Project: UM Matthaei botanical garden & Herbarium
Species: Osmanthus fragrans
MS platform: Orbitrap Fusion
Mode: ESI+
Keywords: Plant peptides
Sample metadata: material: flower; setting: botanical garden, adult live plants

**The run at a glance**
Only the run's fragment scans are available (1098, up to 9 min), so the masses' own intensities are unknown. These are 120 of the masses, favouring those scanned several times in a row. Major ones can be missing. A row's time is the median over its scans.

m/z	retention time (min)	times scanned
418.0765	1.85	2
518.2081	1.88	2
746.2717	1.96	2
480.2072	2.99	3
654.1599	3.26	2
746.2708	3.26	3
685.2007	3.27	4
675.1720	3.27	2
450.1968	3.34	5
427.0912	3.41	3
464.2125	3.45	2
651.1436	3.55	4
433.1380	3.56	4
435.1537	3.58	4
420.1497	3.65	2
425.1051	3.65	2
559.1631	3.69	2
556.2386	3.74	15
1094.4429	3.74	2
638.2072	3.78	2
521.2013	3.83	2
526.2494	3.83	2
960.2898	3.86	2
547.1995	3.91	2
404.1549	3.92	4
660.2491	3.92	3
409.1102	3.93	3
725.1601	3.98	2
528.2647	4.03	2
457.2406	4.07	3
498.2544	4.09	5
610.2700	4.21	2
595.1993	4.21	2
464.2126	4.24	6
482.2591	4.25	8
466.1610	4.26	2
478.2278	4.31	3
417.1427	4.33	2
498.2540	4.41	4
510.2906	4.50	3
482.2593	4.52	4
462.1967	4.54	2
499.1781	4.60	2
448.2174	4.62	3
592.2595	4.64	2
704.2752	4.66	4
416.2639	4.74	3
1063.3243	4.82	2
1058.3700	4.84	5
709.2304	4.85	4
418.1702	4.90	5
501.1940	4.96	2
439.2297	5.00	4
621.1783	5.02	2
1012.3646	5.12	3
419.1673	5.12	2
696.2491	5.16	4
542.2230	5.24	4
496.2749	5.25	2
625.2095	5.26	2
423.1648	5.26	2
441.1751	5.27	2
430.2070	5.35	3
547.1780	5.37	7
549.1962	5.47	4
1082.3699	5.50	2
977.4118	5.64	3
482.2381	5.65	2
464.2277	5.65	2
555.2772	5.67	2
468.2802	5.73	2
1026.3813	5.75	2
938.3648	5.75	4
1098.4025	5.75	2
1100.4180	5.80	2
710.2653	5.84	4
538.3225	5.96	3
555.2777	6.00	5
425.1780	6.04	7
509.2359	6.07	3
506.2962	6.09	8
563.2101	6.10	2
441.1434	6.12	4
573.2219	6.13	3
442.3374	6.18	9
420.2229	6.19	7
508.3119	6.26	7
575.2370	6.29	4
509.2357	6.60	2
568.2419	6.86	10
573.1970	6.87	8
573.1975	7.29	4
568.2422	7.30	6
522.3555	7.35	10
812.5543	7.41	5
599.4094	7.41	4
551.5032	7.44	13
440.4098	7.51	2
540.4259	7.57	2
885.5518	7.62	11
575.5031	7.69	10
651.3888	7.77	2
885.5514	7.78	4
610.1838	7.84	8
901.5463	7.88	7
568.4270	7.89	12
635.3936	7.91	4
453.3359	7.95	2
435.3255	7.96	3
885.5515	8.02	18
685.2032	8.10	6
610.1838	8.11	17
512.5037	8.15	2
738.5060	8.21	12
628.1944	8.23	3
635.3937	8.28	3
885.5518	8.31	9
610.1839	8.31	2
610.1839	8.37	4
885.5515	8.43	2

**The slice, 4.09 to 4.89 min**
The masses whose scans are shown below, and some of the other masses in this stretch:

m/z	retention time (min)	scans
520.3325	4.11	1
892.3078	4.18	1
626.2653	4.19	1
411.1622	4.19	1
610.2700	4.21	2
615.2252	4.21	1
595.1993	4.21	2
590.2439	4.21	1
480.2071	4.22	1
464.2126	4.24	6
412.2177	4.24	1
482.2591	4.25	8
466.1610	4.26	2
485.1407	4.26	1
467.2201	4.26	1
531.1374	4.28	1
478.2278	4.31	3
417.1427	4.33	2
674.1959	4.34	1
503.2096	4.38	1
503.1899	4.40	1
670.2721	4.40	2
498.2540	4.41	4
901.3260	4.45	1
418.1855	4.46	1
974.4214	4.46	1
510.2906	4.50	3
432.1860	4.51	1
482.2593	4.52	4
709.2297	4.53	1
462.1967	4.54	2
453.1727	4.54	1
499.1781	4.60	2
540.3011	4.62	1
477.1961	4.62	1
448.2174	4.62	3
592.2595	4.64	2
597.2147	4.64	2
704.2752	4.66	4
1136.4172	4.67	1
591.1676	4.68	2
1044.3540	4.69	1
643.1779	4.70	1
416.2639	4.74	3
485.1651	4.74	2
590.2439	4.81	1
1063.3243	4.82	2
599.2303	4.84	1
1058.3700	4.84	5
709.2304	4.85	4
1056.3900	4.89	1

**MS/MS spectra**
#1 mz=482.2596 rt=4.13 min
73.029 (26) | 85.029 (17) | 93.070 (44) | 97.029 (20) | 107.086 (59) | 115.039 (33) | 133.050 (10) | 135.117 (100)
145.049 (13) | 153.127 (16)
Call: Ion C21H40NO11+, likely [M+NH4]+ of C21H36O11; structure open. (p = 0.99). Likely class: Prenol lipids.
Peak formulas, by exact mass:
  73.029: C3H5O2+
  85.029: C4H5O2+
  93.070: C7H9+
  97.029: C5H5O2+
  107.086: C8H11+
  115.039: C5H7O3+
  133.050: C5H9O4+
  135.117: C10H15+
  145.049: C6H9O4+
  153.127: C10H17O+

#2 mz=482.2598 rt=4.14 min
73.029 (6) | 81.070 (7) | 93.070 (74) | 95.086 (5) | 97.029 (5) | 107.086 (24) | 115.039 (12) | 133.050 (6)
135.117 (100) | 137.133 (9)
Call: Ion C21H40NO11+, likely [M+NH4]+ of C21H36O11; structure open. (p = 0.99).
Peak formulas, by exact mass:
  73.029: C3H5O2+
  81.070: C6H9+
  93.070: C7H9+
  95.086: C7H11+
  97.029: C5H5O2+
  107.086: C8H11+
  115.039: C5H7O3+
  133.050: C5H9O4+
  135.117: C10H15+
  137.133: C10H17+

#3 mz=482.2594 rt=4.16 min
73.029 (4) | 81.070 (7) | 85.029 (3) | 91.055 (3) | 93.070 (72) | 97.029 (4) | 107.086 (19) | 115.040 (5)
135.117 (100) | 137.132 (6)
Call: Ion C21H40NO11+, likely [M+NH4]+ of C21H36O11; structure open. (p = 0.99).
Peak formulas, by exact mass:
  81.070: C6H9+
  93.070: C7H9+
  97.029: C5H5O2+
  107.086: C8H11+
  115.040: C5H7O3+
  135.117: C10H15+
  137.132: C10H17+

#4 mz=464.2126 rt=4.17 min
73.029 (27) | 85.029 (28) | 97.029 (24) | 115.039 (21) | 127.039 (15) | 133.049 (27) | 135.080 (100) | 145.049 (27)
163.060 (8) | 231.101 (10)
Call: Tentatively COc1ccc(CCOC2OC(COC3OC(CO)C(O)C3O)C(O)C(O)C2O)cc1 or a related isomer (C20H30O11, [M+NH4]+). (p = 0.51). Likely class: Organooxygen compounds.
Possible structures for C20H30O11 [M+NH4]+ (probability):
  0.36 COc1ccc(CCOC2OC(COC3OC(CO)C(O)C3O)C(O)C(O)C2O)cc1
  0.04 COc1ccc(CCOC2OC(COC3OCC(O)C(O)C3O)C(O)C(O)C2O)cc1
  0.60 none of these
Peak formulas, by exact mass:
  73.029: C3H5O2+
  85.029: C4H5O2+
  97.029: C5H5O2+
  115.039: C5H7O3+
  127.039: C6H7O3+
  133.049: C5H9O4+
  135.080: C9H11O+
  145.049: C6H9O4+
  163.060: C6H11O5+
  231.101: C14H15O3+

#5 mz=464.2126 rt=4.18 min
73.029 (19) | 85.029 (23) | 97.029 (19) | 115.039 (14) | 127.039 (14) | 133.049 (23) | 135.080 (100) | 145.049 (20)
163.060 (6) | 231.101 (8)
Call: Tentatively COc1ccc(CCOC2OC(COC3OC(CO)C(O)C3O)C(O)C(O)C2O)cc1 or a related isomer (C20H30O11, [M+NH4]+). (p = 0.51). Likely class: Organooxygen compounds.
Possible structures for C20H30O11 [M+NH4]+ (probability):
  0.36 COc1ccc(CCOC2OC(COC3OC(CO)C(O)C3O)C(O)C(O)C2O)cc1
  0.04 COc1ccc(CCOC2OC(COC3OCC(O)C(O)C3O)C(O)C(O)C2O)cc1
  0.60 none of these
Peak formulas, by exact mass:
  73.029: C3H5O2+
  85.029: C4H5O2+
  97.029: C5H5O2+
  115.039: C5H7O3+
  127.039: C6H7O3+
  133.049: C5H9O4+
  135.080: C9H11O+
  145.049: C6H9O4+
  163.060: C6H11O5+
  231.101: C14H15O3+

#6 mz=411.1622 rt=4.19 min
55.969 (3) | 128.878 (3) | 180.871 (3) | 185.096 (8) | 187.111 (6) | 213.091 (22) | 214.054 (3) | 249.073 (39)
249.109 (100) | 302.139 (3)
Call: Best ion formula, uncertain: C18H28NaO9+. (p = 0.77).
Peak formulas, by exact mass:
  185.096: C13H13O+
  187.111: C13H15O+
  213.091: C14H13O2+
  249.073: C11H14NaO5+ loss of C7H14O4
  249.109: C12H18NaO4+ loss of C6H10O5

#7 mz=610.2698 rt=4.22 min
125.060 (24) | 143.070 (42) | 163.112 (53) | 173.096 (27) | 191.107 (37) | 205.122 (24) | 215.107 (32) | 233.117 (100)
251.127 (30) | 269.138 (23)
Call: Ion C26H44NO15+, likely [M+NH4]+ of C26H40O15; structure open. (p = 0.98).
Peak formulas, by exact mass:
  125.060: C7H9O2+
  143.070: C7H11O3+
  163.112: C11H15O+
  173.096: C12H13O+
  191.107: C12H15O2+
  205.122: C13H17O2+
  215.107: C14H15O2+
  233.117: C14H17O3+
  251.127: C14H19O4+
  269.138: C14H21O5+

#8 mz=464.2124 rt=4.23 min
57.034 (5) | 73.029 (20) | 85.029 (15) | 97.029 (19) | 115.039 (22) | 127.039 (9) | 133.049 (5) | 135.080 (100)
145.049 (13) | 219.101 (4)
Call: Tentatively COc1ccc(CCOC2OC(COC3OC(CO)C(O)C3O)C(O)C(O)C2O)cc1 or a related isomer (C20H30O11, [M+NH4]+). (p = 0.51). Likely class: Organooxygen compounds.
Possible structures for C20H30O11 [M+NH4]+ (probability):
  0.36 COc1ccc(CCOC2OC(COC3OC(CO)C(O)C3O)C(O)C(O)C2O)cc1
  0.04 COc1ccc(CCOC2OC(COC3OCC(O)C(O)C3O)C(O)C(O)C2O)cc1
  0.60 none of these
Peak formulas, by exact mass:
  57.034: C3H5O+
  73.029: C3H5O2+
  85.029: C4H5O2+
  97.029: C5H5O2+
  115.039: C5H7O3+
  127.039: C6H7O3+
  133.049: C5H9O4+
  135.080: C9H11O+
  145.049: C6H9O4+
  219.101: C13H15O3+

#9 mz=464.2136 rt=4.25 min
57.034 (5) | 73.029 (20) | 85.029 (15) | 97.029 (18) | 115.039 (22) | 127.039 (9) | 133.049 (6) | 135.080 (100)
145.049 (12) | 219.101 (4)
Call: Tentatively COc1ccc(CCOC2OC(COC3OC(CO)C(O)C3O)C(O)C(O)C2O)cc1 or a related isomer (C20H30O11, [M+NH4]+). (p = 0.51). Likely class: Organooxygen compounds.
Possible structures for C20H30O11 [M+NH4]+ (probability):
  0.36 COc1ccc(CCOC2OC(COC3OC(CO)C(O)C3O)C(O)C(O)C2O)cc1
  0.04 COc1ccc(CCOC2OC(COC3OCC(O)C(O)C3O)C(O)C(O)C2O)cc1
  0.60 none of these
Peak formulas, by exact mass:
  57.034: C3H5O+
  73.029: C3H5O2+
  85.029: C4H5O2+
  97.029: C5H5O2+
  115.039: C5H7O3+
  127.039: C6H7O3+
  133.049: C5H9O4+
  135.080: C9H11O+
  145.049: C6H9O4+
  219.101: C13H15O3+

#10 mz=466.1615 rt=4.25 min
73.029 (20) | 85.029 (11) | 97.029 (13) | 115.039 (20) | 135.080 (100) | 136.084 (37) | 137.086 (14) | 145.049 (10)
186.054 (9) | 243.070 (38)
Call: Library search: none. No formula scored well. Low-mass fragments fit 145.049 C6H9O4+, 135.080 C9H11O+, 115.039 C5H7O3+, 97.029 C5H5O2+, 85.029 C4H5O2+.

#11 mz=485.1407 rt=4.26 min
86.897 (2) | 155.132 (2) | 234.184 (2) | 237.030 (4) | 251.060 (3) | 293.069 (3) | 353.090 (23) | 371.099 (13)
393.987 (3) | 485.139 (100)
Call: Comes out with scan 4, and the two masses fit one molecule, C20H30O11, as [M+NH4]+ there and [M+K]+ here. So this ion is probably C20H30KO11+.

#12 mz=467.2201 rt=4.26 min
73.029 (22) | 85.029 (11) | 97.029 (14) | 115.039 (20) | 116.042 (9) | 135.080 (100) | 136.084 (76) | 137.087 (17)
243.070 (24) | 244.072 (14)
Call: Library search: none. No formula scored well. Low-mass fragments fit 135.080 C9H11O+, 115.039 C5H7O3+, 97.029 C5H5O2+, 85.029 C4H5O2+.

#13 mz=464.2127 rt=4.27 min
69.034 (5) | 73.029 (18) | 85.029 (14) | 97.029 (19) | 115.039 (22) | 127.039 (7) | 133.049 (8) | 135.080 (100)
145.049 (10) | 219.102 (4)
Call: Tentatively COc1ccc(CCOC2OC(COC3OC(CO)C(O)C3O)C(O)C(O)C2O)cc1 or a related isomer (C20H30O11, [M+NH4]+). (p = 0.51). Likely class: Organooxygen compounds.
Possible structures for C20H30O11 [M+NH4]+ (probability):
  0.36 COc1ccc(CCOC2OC(COC3OC(CO)C(O)C3O)C(O)C(O)C2O)cc1
  0.04 COc1ccc(CCOC2OC(COC3OCC(O)C(O)C3O)C(O)C(O)C2O)cc1
  0.60 none of these
Peak formulas, by exact mass:
  69.034: C4H5O+
  73.029: C3H5O2+
  85.029: C4H5O2+
  97.029: C5H5O2+
  115.039: C5H7O3+
  127.039: C6H7O3+
  133.049: C5H9O4+
  135.080: C9H11O+
  145.049: C6H9O4+
  219.102: C13H15O3+

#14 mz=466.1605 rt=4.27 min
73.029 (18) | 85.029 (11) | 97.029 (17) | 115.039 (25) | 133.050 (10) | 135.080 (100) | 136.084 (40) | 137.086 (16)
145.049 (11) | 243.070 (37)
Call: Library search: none. No formula scored well. Low-mass fragments fit 145.049 C6H9O4+, 135.080 C9H11O+, 133.050 C5H9O4+, 115.039 C5H7O3+, 97.029 C5H5O2+, 85.029 C4H5O2+.

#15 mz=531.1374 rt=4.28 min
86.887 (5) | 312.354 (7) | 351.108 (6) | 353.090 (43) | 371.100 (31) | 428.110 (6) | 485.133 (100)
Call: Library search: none. Formula candidates: C22H28ClN2O11+, score 0.28. Losses from the precursor: CH2O2 to 485.133.

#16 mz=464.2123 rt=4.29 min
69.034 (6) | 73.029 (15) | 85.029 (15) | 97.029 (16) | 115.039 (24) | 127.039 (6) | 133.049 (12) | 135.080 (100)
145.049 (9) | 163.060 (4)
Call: Tentatively COc1ccc(CCOC2OC(COC3OC(CO)C(O)C3O)C(O)C(O)C2O)cc1 or a related isomer (C20H30O11, [M+NH4]+). (p = 0.51). Likely class: Organooxygen compounds.
Possible structures for C20H30O11 [M+NH4]+ (probability):
  0.36 COc1ccc(CCOC2OC(COC3OC(CO)C(O)C3O)C(O)C(O)C2O)cc1
  0.04 COc1ccc(CCOC2OC(COC3OCC(O)C(O)C3O)C(O)C(O)C2O)cc1
  0.60 none of these
Peak formulas, by exact mass:
  69.034: C4H5O+
  73.029: C3H5O2+
  85.029: C4H5O2+
  97.029: C5H5O2+
  115.039: C5H7O3+
  127.039: C6H7O3+
  133.049: C5H9O4+
  135.080: C9H11O+
  145.049: C6H9O4+
  163.060: C6H11O5+

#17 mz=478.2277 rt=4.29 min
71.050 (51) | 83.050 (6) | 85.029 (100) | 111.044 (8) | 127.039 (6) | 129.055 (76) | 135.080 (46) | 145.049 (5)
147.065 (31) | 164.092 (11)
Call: Ion C21H36NO11+, likely [M+NH4]+ of C21H32O11; structure open. (p = 1.00). Likely class: Organooxygen compounds.
Peak formulas, by exact mass:
  71.050: C4H7O+
  83.050: C5H7O+
  85.029: C4H5O2+
  111.044: C6H7O2+
  127.039: C6H7O3+
  129.055: C6H9O3+
  135.080: C9H11O+
  145.049: C6H9O4+
  147.065: C6H11O4+
  164.092: C6H14NO4+

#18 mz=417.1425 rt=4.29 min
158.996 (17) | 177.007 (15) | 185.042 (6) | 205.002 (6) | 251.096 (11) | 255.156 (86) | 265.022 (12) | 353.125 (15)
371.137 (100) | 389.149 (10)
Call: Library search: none. No formula scored well. Losses from the precursor: CO to 389.149, CH2O2 to 371.137, CH2O2 + H2O to 353.125.

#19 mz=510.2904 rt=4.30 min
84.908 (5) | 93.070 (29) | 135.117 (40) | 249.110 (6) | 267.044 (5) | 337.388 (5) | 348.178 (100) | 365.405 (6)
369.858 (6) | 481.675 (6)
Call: Best ion formula, uncertain: C23H44NO11+. This ion alone may not settle the call. (p = 0.60).
Peak formulas, by exact mass:
  93.070: C7H9+
  135.117: C10H15+

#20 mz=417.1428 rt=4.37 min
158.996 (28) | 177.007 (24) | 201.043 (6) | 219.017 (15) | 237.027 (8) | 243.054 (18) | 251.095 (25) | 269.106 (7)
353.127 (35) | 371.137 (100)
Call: Reads as metal adduct ion. (p = 0.61)

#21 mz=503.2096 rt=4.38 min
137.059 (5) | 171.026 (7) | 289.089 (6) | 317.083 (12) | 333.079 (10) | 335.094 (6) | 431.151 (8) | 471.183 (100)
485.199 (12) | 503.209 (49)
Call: Ion C21H36NaO12+, likely [M+Na]+ of C21H36O12; structure open. (p = 0.96).
Peak formulas, by exact mass:
  137.059: C8H9O2+
  171.026: C5H8NaO5+
  289.089: C10H18NaO8+
  317.083: C11H18NaO9+ loss of C10H18O3
  333.079: C11H18NaO10+ loss of C10H18O2
  335.094: C11H20NaO10+ loss of C10H16O2
  471.183: C20H32NaO11+ loss of CH4O
  485.199: C21H34NaO11+ loss of H2O
  503.209: precursor

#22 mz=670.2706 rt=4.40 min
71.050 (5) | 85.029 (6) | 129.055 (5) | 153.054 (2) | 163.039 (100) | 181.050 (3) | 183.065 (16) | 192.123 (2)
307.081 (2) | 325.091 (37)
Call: Best ion formula, uncertain: C31H44NO15+. (p = 0.64).
Peak formulas, by exact mass:
  71.050: C4H7O+
  85.029: C4H5O2+
  129.055: C6H9O3+
  163.039: C9H7O3+
  183.065: C9H11O4+
  325.091: C15H17O8+

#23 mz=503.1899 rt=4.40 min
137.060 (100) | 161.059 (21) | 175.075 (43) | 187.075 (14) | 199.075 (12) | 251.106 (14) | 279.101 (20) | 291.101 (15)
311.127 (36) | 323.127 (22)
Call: The ion is C26H31O10+. (p = 1.00).
Peak formulas, by exact mass:
  137.060: C8H9O2+
  161.059: C10H9O2+
  175.075: C11H11O2+
  187.075: C12H11O2+
  199.075: C13H11O2+
  251.106: C17H15O2+
  279.101: C18H15O3+
  291.101: C19H15O3+
  311.127: C19H19O4+ loss of C7H12O6
  323.127: C20H19O4+ loss of C6H12O6

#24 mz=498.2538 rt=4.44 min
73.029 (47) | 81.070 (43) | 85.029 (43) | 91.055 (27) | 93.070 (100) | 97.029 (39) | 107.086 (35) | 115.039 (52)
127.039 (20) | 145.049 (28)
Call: Elutes with scan 21, and the two masses fit one molecule, C21H36O12, as [M+Na]+ there and [M+NH4]+ here. The ion is then C21H40NO12+.
Peak formulas, by exact mass:
  73.029: C3H5O2+
  81.070: C6H9+
  85.029: C4H5O2+
  91.055: C7H7+
  93.070: C7H9+
  97.029: C5H5O2+
  107.086: C8H11+
  115.039: C5H7O3+
  127.039: C6H7O3+
  145.049: C6H9O4+

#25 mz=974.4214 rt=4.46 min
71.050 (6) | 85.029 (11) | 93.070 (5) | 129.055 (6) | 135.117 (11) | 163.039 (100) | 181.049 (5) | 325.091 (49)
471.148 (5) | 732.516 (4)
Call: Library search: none. No formula scored well. Low-mass fragments fit 135.117 C10H15+, 129.055 C6H9O3+.

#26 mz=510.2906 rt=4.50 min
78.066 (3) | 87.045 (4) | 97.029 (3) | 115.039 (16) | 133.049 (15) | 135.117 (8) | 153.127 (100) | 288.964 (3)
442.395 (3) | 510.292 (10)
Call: Best ion formula, uncertain: C23H44NO11+. (p = 0.61).
Peak formulas, by exact mass:
  87.045: C4H7O2+
  115.039: C5H7O3+
  133.049: C5H9O4+
  135.117: C10H15+
  153.127: C10H17O+
  510.292: precursor

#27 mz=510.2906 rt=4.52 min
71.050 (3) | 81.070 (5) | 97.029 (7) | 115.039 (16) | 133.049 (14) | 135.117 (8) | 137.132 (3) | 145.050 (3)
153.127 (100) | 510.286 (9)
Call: Best ion formula, uncertain: C23H44NO11+. (p = 0.61).
Peak formulas, by exact mass:
  81.070: C6H9+
  97.029: C5H5O2+
  115.039: C5H7O3+
  133.049: C5H9O4+
  135.117: C10H15+
  153.127: C10H17O+
  510.286: precursor

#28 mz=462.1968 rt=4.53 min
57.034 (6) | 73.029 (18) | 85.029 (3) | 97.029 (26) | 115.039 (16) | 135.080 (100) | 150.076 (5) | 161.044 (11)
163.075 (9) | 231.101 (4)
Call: Ion C20H32NO11+, likely [M+NH4]+ of C20H28O11; structure open. (p = 1.00).
Peak formulas, by exact mass:
  57.034: C3H5O+
  73.029: C3H5O2+
  97.029: C5H5O2+
  115.039: C5H7O3+
  135.080: C9H11O+
  150.076: C5H12NO4+
  161.044: C6H9O5+
  163.075: C10H11O2+
  231.101: C14H15O3+

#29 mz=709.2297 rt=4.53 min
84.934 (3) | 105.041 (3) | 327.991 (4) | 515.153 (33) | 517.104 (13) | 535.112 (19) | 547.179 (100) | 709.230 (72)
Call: [M+Na]+ of C31H42O17; probably Nuezhenide, CC=C1C(OC2OC(CO)C(O)C(O)C2O)OC=C(C(=O)OC)C1CC(=O)OCC1OC(OCCc2ccc(O)cc2)C(O)C(O)C1O or a near isomer. (p = 0.80).
Possible structures for C31H42O17 [M+Na]+ (probability):
  0.44 Nuezhenide, CC=C1C(OC2OC(CO)C(O)C(O)C2O)OC=C(C(=O)OC)C1CC(=O)OCC1OC(OCCc2ccc(O)cc2)C(O)C(O)C1O
  0.04 CC=C1C(OC2OC(CO)C(O)C(O)C2O)OC=C(C(=O)OC)C1CC(=O)OC1C(CO)OC(OCCc2ccc(O)cc2)C(O)C1O
  0.03 CC=C1C(OC2OC(CO)C(O)C(O)C2O)OC=C(C(=O)OC)C1CC(=O)OC1C(OCCc2ccc(O)cc2)OC(CO)C(O)C1O
  0.49 none of these
Peak formulas, by exact mass:
  515.153: C24H28NaO11+ loss of C7H14O6
  547.179: C25H32NaO12+ loss of C6H10O5
  709.230: precursor

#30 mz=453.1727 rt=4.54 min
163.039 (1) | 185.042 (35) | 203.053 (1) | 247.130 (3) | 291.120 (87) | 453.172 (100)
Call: Ion C20H30NaO10+, likely [M+Na]+ of C20H30O10; structure open. (p = 0.85).
Peak formulas, by exact mass:
  185.042: C6H10NaO5+
  291.120: C14H20NaO5+ loss of C6H10O5
  453.172: precursor

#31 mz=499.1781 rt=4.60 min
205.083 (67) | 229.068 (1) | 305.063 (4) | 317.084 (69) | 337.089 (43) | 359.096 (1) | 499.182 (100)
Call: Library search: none. Formula candidates: C21H32NaO12+, score 0.84. If right, neutral C21H32O12, [M+Na]+. If C21H32NaO12+: assigned product ions: 337.089 C14H18NaO8+, 317.084 C11H18NaO9+, 305.063 C13H14NaO7+, 205.083 C10H14NaO3+.

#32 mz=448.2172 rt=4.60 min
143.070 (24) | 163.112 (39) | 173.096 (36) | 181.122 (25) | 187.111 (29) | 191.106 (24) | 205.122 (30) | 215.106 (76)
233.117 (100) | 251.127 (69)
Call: Appears at about the same time as scan 30, and together they fit one molecule, C20H30O10, as [M+Na]+ there and [M+NH4]+ here. So this ion is probably C20H34NO10+.
Possible structures for C20H30O10 [M+NH4]+ (probability):
  0.41 CC(C=CC(=O)O)=CC=CCC(OC1OC(CO)C(O)C(O)C1O)C(C)CC(=O)O
  0.59 none of these
Peak formulas, by exact mass:
  143.070: C7H11O3+
  163.112: C11H15O+
  173.096: C12H13O+
  181.122: C11H17O2+
  187.111: C13H15O+
  191.106: C12H15O2+
  205.122: C13H17O2+
  215.106: C14H15O2+
  233.117: C14H17O3+
  251.127: C14H19O4+ loss of C6H15NO6

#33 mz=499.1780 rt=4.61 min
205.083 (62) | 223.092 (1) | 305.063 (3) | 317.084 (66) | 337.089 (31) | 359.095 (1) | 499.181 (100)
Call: Ion C21H32NaO12+, likely [M+Na]+ of C21H32O12; structure open. (p = 0.95).
Peak formulas, by exact mass:
  205.083: C10H14NaO3+
  305.063: C13H14NaO7+ loss of C8H18O5
  317.084: C11H18NaO9+ loss of C10H14O3
  337.089: C14H18NaO8+ loss of C7H14O4
  499.181: precursor

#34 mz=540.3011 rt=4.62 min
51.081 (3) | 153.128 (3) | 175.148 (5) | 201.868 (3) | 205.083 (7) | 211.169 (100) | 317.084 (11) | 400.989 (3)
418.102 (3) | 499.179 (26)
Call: Ion C24H46NO12+, likely [M+NH4]+ of C24H42O12; structure open. (p = 0.81).
Possible structures for C24H42O12 [M+NH4]+ (probability):
  0.20 CC1CCC2(O1)C(C)(C)CC(OC1OC(COC3OCC(O)(CO)C3O)C(O)C(O)C1O)CC2(C)O
  0.80 none of these
Peak formulas, by exact mass:
  175.148: C13H19+
  211.169: C13H23O2+

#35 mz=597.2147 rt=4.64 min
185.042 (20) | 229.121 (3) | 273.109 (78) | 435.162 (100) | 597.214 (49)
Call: The ion is C26H38NaO14+. (p = 0.98).
Peak formulas, by exact mass:
  185.042: C6H10NaO5+
  273.109: C14H18NaO4+
  435.162: C20H28NaO9+ loss of C6H10O5
  597.214: precursor

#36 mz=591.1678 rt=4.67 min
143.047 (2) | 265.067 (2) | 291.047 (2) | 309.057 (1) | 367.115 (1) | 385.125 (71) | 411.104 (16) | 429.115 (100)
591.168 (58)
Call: Ion C26H32NaO14+, likely [M+Na]+ of C26H32O14; structure open. (p = 0.74).
Peak formulas, by exact mass:
  385.125: C19H22NaO7+
  411.104: C20H20NaO8+ loss of C6H12O6
  429.115: C20H22NaO9+ loss of C6H10O5
  591.168: precursor

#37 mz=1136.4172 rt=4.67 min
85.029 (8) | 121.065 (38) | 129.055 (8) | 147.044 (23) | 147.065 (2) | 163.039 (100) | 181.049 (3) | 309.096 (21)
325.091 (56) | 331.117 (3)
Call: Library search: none. No formula scored well. Low-mass fragments fit 129.055 C6H9O3+, 121.065 C8H9O+.

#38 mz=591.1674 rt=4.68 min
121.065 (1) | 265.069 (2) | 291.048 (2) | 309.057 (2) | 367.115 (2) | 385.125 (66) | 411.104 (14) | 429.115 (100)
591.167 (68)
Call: Ion C26H32NaO14+, likely [M+Na]+ of C26H32O14; structure open. (p = 0.74).
Peak formulas, by exact mass:
  385.125: C19H22NaO7+
  411.104: C20H20NaO8+ loss of C6H12O6
  429.115: C20H22NaO9+ loss of C6H10O5
  591.167: precursor

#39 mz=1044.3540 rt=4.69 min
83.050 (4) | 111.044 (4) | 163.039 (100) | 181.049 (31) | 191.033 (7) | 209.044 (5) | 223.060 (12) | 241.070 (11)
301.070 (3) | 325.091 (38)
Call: Ion C46H62NO26+, likely [M+NH4]+ of C46H58O26; structure open. This scan alone may not settle the call. (p = 0.80).
Peak formulas, by exact mass:
  83.050: C5H7O+
  111.044: C6H7O2+
  163.039: C9H7O3+
  181.049: C9H9O4+
  191.033: C10H7O4+
  209.044: C10H9O5+
  223.060: C11H11O5+
  241.070: C11H13O6+
  325.091: C15H17O8+

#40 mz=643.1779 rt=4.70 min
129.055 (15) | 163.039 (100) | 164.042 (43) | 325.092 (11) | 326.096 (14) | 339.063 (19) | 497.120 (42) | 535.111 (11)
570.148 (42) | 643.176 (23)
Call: Best ion formula, uncertain: C28H33O17+. What was isolated is the M+2 isotope of that ion.

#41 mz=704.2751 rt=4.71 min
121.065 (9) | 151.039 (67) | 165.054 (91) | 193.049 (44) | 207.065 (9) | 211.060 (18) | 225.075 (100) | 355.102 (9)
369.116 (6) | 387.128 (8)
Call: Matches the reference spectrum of Nuezhenide. Formula C31H42O17, ion [M+NH4]+, structure CC=C1C(OC2OC(CO)C(O)C(O)C2O)OC=C(C(=O)OC)C1CC(=O)OCC1OC(OCCc2ccc(O)cc2)C(O)C(O)C1O. Stereochemistry is not determined. Compound class: Saccharolipids.
Peak formulas, by exact mass:
  121.065: C8H9O+
  151.039: C8H7O3+
  165.054: C9H9O3+
  193.049: C10H9O4+
  207.065: C11H11O4+
  211.060: C10H11O5+
  225.075: C11H13O5+
  355.102: C16H19O9+

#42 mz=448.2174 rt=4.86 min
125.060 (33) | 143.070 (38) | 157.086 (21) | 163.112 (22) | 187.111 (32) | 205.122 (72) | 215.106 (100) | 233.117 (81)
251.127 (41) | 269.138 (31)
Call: This mass peaks at the same time as that of scan 30, and together they fit one molecule, C20H30O10, as [M+Na]+ there and [M+NH4]+ here. The ion is then C20H34NO10+.
Possible structures for C20H30O10 [M+NH4]+ (probability):
  0.41 CC(C=CC(=O)O)=CC=CCC(OC1OC(CO)C(O)C(O)C1O)C(C)CC(=O)O
  0.59 none of these
Peak formulas, by exact mass:
  125.060: C7H9O2+
  143.070: C7H11O3+
  157.086: C8H13O3+
  163.112: C11H15O+
  187.111: C13H15O+
  205.122: C13H17O2+
  215.106: C14H15O2+
  233.117: C14H17O3+
  251.127: C14H19O4+ loss of C6H15NO6
  269.138: C14H21O5+ loss of C6H13NO5

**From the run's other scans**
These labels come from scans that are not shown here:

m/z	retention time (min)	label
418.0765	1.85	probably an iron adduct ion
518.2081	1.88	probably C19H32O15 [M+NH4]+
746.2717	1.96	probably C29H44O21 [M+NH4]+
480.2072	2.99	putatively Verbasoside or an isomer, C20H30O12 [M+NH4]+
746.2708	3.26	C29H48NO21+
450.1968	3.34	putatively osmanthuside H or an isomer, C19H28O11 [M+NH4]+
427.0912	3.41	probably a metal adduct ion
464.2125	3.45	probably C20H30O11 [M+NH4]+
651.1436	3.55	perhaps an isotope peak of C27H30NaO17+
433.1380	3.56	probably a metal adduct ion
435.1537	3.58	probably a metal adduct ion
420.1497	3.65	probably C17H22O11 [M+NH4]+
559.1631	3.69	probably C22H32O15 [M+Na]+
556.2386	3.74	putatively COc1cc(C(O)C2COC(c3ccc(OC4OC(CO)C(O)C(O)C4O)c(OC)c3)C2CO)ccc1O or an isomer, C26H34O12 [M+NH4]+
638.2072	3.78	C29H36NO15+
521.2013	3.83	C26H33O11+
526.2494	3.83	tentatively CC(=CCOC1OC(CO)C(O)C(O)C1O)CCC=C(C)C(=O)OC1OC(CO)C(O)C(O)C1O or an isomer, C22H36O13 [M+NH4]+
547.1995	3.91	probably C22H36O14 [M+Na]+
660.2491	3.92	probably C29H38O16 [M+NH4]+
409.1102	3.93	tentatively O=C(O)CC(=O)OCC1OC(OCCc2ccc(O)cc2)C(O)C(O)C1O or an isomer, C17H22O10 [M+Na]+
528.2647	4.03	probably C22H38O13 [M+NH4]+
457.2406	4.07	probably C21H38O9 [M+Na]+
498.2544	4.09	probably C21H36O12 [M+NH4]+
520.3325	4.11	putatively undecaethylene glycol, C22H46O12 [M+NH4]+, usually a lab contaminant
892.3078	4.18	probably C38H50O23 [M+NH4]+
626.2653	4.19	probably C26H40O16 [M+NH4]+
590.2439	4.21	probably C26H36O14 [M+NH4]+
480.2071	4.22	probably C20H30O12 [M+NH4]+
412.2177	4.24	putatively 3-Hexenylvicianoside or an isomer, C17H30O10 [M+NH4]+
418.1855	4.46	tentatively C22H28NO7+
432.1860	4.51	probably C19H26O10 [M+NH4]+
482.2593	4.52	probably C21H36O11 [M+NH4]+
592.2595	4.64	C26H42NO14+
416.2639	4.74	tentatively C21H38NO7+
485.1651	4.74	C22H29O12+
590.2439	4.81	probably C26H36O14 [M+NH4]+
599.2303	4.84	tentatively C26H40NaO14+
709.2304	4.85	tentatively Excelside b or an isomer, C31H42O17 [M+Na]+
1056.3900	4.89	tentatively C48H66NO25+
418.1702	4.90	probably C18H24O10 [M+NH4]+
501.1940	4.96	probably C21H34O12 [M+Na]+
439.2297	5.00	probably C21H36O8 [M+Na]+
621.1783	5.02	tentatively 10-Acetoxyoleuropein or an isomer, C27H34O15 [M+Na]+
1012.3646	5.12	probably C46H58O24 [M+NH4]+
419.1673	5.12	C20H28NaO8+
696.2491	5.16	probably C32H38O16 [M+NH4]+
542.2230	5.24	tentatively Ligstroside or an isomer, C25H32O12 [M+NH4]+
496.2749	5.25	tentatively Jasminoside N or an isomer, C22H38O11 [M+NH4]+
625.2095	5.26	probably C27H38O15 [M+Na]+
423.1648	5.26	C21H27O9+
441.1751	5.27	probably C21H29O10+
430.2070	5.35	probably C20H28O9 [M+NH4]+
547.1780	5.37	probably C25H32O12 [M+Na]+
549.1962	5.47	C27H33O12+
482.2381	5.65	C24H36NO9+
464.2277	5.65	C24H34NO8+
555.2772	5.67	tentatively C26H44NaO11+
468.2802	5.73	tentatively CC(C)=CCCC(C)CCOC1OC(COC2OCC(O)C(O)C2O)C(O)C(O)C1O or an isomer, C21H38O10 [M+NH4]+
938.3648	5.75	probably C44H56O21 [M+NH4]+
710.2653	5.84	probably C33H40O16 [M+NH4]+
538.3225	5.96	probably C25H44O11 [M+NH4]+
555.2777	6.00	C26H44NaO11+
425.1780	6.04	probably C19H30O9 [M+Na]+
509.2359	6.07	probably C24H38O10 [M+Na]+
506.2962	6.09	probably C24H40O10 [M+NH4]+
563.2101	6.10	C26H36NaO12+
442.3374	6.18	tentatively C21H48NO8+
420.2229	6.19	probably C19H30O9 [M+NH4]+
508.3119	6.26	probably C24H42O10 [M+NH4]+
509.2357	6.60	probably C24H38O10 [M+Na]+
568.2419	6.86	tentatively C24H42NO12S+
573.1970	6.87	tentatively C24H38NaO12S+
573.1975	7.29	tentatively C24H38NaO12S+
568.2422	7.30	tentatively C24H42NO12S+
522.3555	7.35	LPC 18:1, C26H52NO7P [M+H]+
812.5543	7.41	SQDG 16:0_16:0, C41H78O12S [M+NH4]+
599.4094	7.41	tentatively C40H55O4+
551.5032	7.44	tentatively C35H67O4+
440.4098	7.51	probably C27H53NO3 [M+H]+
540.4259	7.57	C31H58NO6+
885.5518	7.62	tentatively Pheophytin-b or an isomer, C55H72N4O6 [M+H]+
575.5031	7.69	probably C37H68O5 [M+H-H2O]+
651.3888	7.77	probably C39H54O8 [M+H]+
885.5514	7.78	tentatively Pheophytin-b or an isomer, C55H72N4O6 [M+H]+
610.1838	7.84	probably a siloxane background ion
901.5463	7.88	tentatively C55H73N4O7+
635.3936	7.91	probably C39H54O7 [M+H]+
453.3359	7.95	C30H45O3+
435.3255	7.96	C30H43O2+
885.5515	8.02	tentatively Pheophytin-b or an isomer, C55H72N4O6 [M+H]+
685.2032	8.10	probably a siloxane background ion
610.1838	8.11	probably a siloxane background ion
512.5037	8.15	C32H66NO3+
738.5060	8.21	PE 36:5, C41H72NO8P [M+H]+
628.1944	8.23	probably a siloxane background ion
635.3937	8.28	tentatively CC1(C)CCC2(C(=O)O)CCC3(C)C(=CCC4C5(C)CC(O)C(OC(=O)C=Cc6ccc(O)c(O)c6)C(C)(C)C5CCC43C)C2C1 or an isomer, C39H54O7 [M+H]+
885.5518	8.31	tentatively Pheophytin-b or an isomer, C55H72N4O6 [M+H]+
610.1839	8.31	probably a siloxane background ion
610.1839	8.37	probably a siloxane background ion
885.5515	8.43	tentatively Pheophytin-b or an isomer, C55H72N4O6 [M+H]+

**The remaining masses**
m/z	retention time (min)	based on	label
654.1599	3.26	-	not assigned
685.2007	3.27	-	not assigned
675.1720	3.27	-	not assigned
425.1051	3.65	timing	probably [M+Na]+ of the molecule that gives 420.1497 (C17H22O11)
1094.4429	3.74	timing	probably [2M+NH4]+ of the molecule that gives 556.2386 (C26H34O12)
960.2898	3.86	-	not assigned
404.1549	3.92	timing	probably [M+NH4]+ of the molecule that gives 409.1102 (C17H22O10)
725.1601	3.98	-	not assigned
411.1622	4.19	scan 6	tentatively C18H28NaO9+
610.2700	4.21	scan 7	probably C26H40O15 [M+NH4]+
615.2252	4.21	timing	probably [M+Na]+ of the molecule that gives 610.2700 (C26H40O15)
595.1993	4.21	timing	probably [M+Na]+ of the molecule that gives 590.2439 (C26H36O14)
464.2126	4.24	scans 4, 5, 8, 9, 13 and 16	tentatively COc1ccc(CCOC2OC(COC3OC(CO)C(O)C3O)C(O)C(O)C2O)cc1 or an isomer, C20H30O11 [M+NH4]+
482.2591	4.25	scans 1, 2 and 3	probably C21H36O11 [M+NH4]+
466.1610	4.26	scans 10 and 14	not assigned
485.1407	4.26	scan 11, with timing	probably [M+K]+ of the molecule that gives 464.2126 (C20H30O11)
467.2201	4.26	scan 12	not assigned
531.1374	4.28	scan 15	not assigned
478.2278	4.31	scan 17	probably C21H32O11 [M+NH4]+
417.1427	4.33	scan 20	probably a metal adduct ion
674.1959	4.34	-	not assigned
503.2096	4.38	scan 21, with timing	probably [M+Na]+ of the molecule that gives 498.2540 (C21H36O12)
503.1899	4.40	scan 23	C26H31O10+
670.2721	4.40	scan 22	tentatively C31H44NO15+
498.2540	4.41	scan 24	probably C21H36O12 [M+NH4]+
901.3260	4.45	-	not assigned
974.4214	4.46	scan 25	not assigned
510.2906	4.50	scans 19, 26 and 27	tentatively C23H44NO11+
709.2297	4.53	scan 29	likely Nuezhenide or an isomer, C31H42O17 [M+Na]+
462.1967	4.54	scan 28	probably C20H28O11 [M+NH4]+
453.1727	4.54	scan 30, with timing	probably [M+Na]+ of the molecule that gives 448.2174 (C20H30O10)
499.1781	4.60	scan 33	probably C21H32O12 [M+Na]+
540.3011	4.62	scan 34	probably C24H42O12 [M+NH4]+
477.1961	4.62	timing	probably [M+H]+ of the molecule that gives 499.1781 (C21H32O12)
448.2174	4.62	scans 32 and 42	probably C20H30O10 [M+NH4]+
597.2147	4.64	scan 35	C26H38NaO14+
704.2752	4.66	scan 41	putatively Nuezhenide or an isomer, C31H42O17 [M+NH4]+
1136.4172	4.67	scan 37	not assigned
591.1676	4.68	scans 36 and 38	probably C26H32O14 [M+Na]+
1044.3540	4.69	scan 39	probably C46H58O26 [M+NH4]+
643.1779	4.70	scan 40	perhaps an isotope peak of C28H33O17+
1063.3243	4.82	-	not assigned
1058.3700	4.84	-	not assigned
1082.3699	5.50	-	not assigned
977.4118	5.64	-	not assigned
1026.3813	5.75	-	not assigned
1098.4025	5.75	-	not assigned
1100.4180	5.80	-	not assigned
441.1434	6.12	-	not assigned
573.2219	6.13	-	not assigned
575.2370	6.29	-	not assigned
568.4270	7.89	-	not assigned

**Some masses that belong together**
- At 3.65 min, 2 masses probably come from one molecule, C17H22O11: 420.1497 [M+NH4]+ and 425.1051 [M+Na]+.
- At 3.74 min, 2 masses probably come from one molecule, putatively COc1cc(C(O)C2COC(c3ccc(OC4OC(CO)C(O)C(O)C4O)c(OC)c3)C2CO)ccc1O or an isomer (C26H34O12): 556.2386 [M+NH4]+ and 1094.4429 [2M+NH4]+.
- At 3.93 min, 2 masses probably come from one molecule, tentatively O=C(O)CC(=O)OCC1OC(OCCc2ccc(O)cc2)C(O)C(O)C1O or an isomer (C17H22O10): 409.1102 [M+Na]+ and 404.1549 [M+NH4]+.
- At 4.21 min, 2 masses probably come from one molecule, C26H40O15: 610.2700 [M+NH4]+ and 615.2252 [M+Na]+.
- At 4.21 min, 2 masses probably come from one molecule, C26H36O14: 590.2439 [M+NH4]+ and 595.1993 [M+Na]+.
- At 4.24 min, 2 masses probably come from one molecule, tentatively COc1ccc(CCOC2OC(COC3OC(CO)C(O)C3O)C(O)C(O)C2O)cc1 or an isomer (C20H30O11): 464.2126 [M+NH4]+ and 485.1407 [M+K]+.
- At 4.41 min, 2 masses probably come from one molecule, C21H36O12: 498.2540 [M+NH4]+ and 503.2096 [M+Na]+.
- At 4.60 min, 2 masses probably come from one molecule, C21H32O12: 499.1781 [M+Na]+ and 477.1961 [M+H]+.
- At 4.62 min, 2 masses probably come from one molecule, C20H30O10: 448.2174 [M+NH4]+ and 453.1727 [M+Na]+.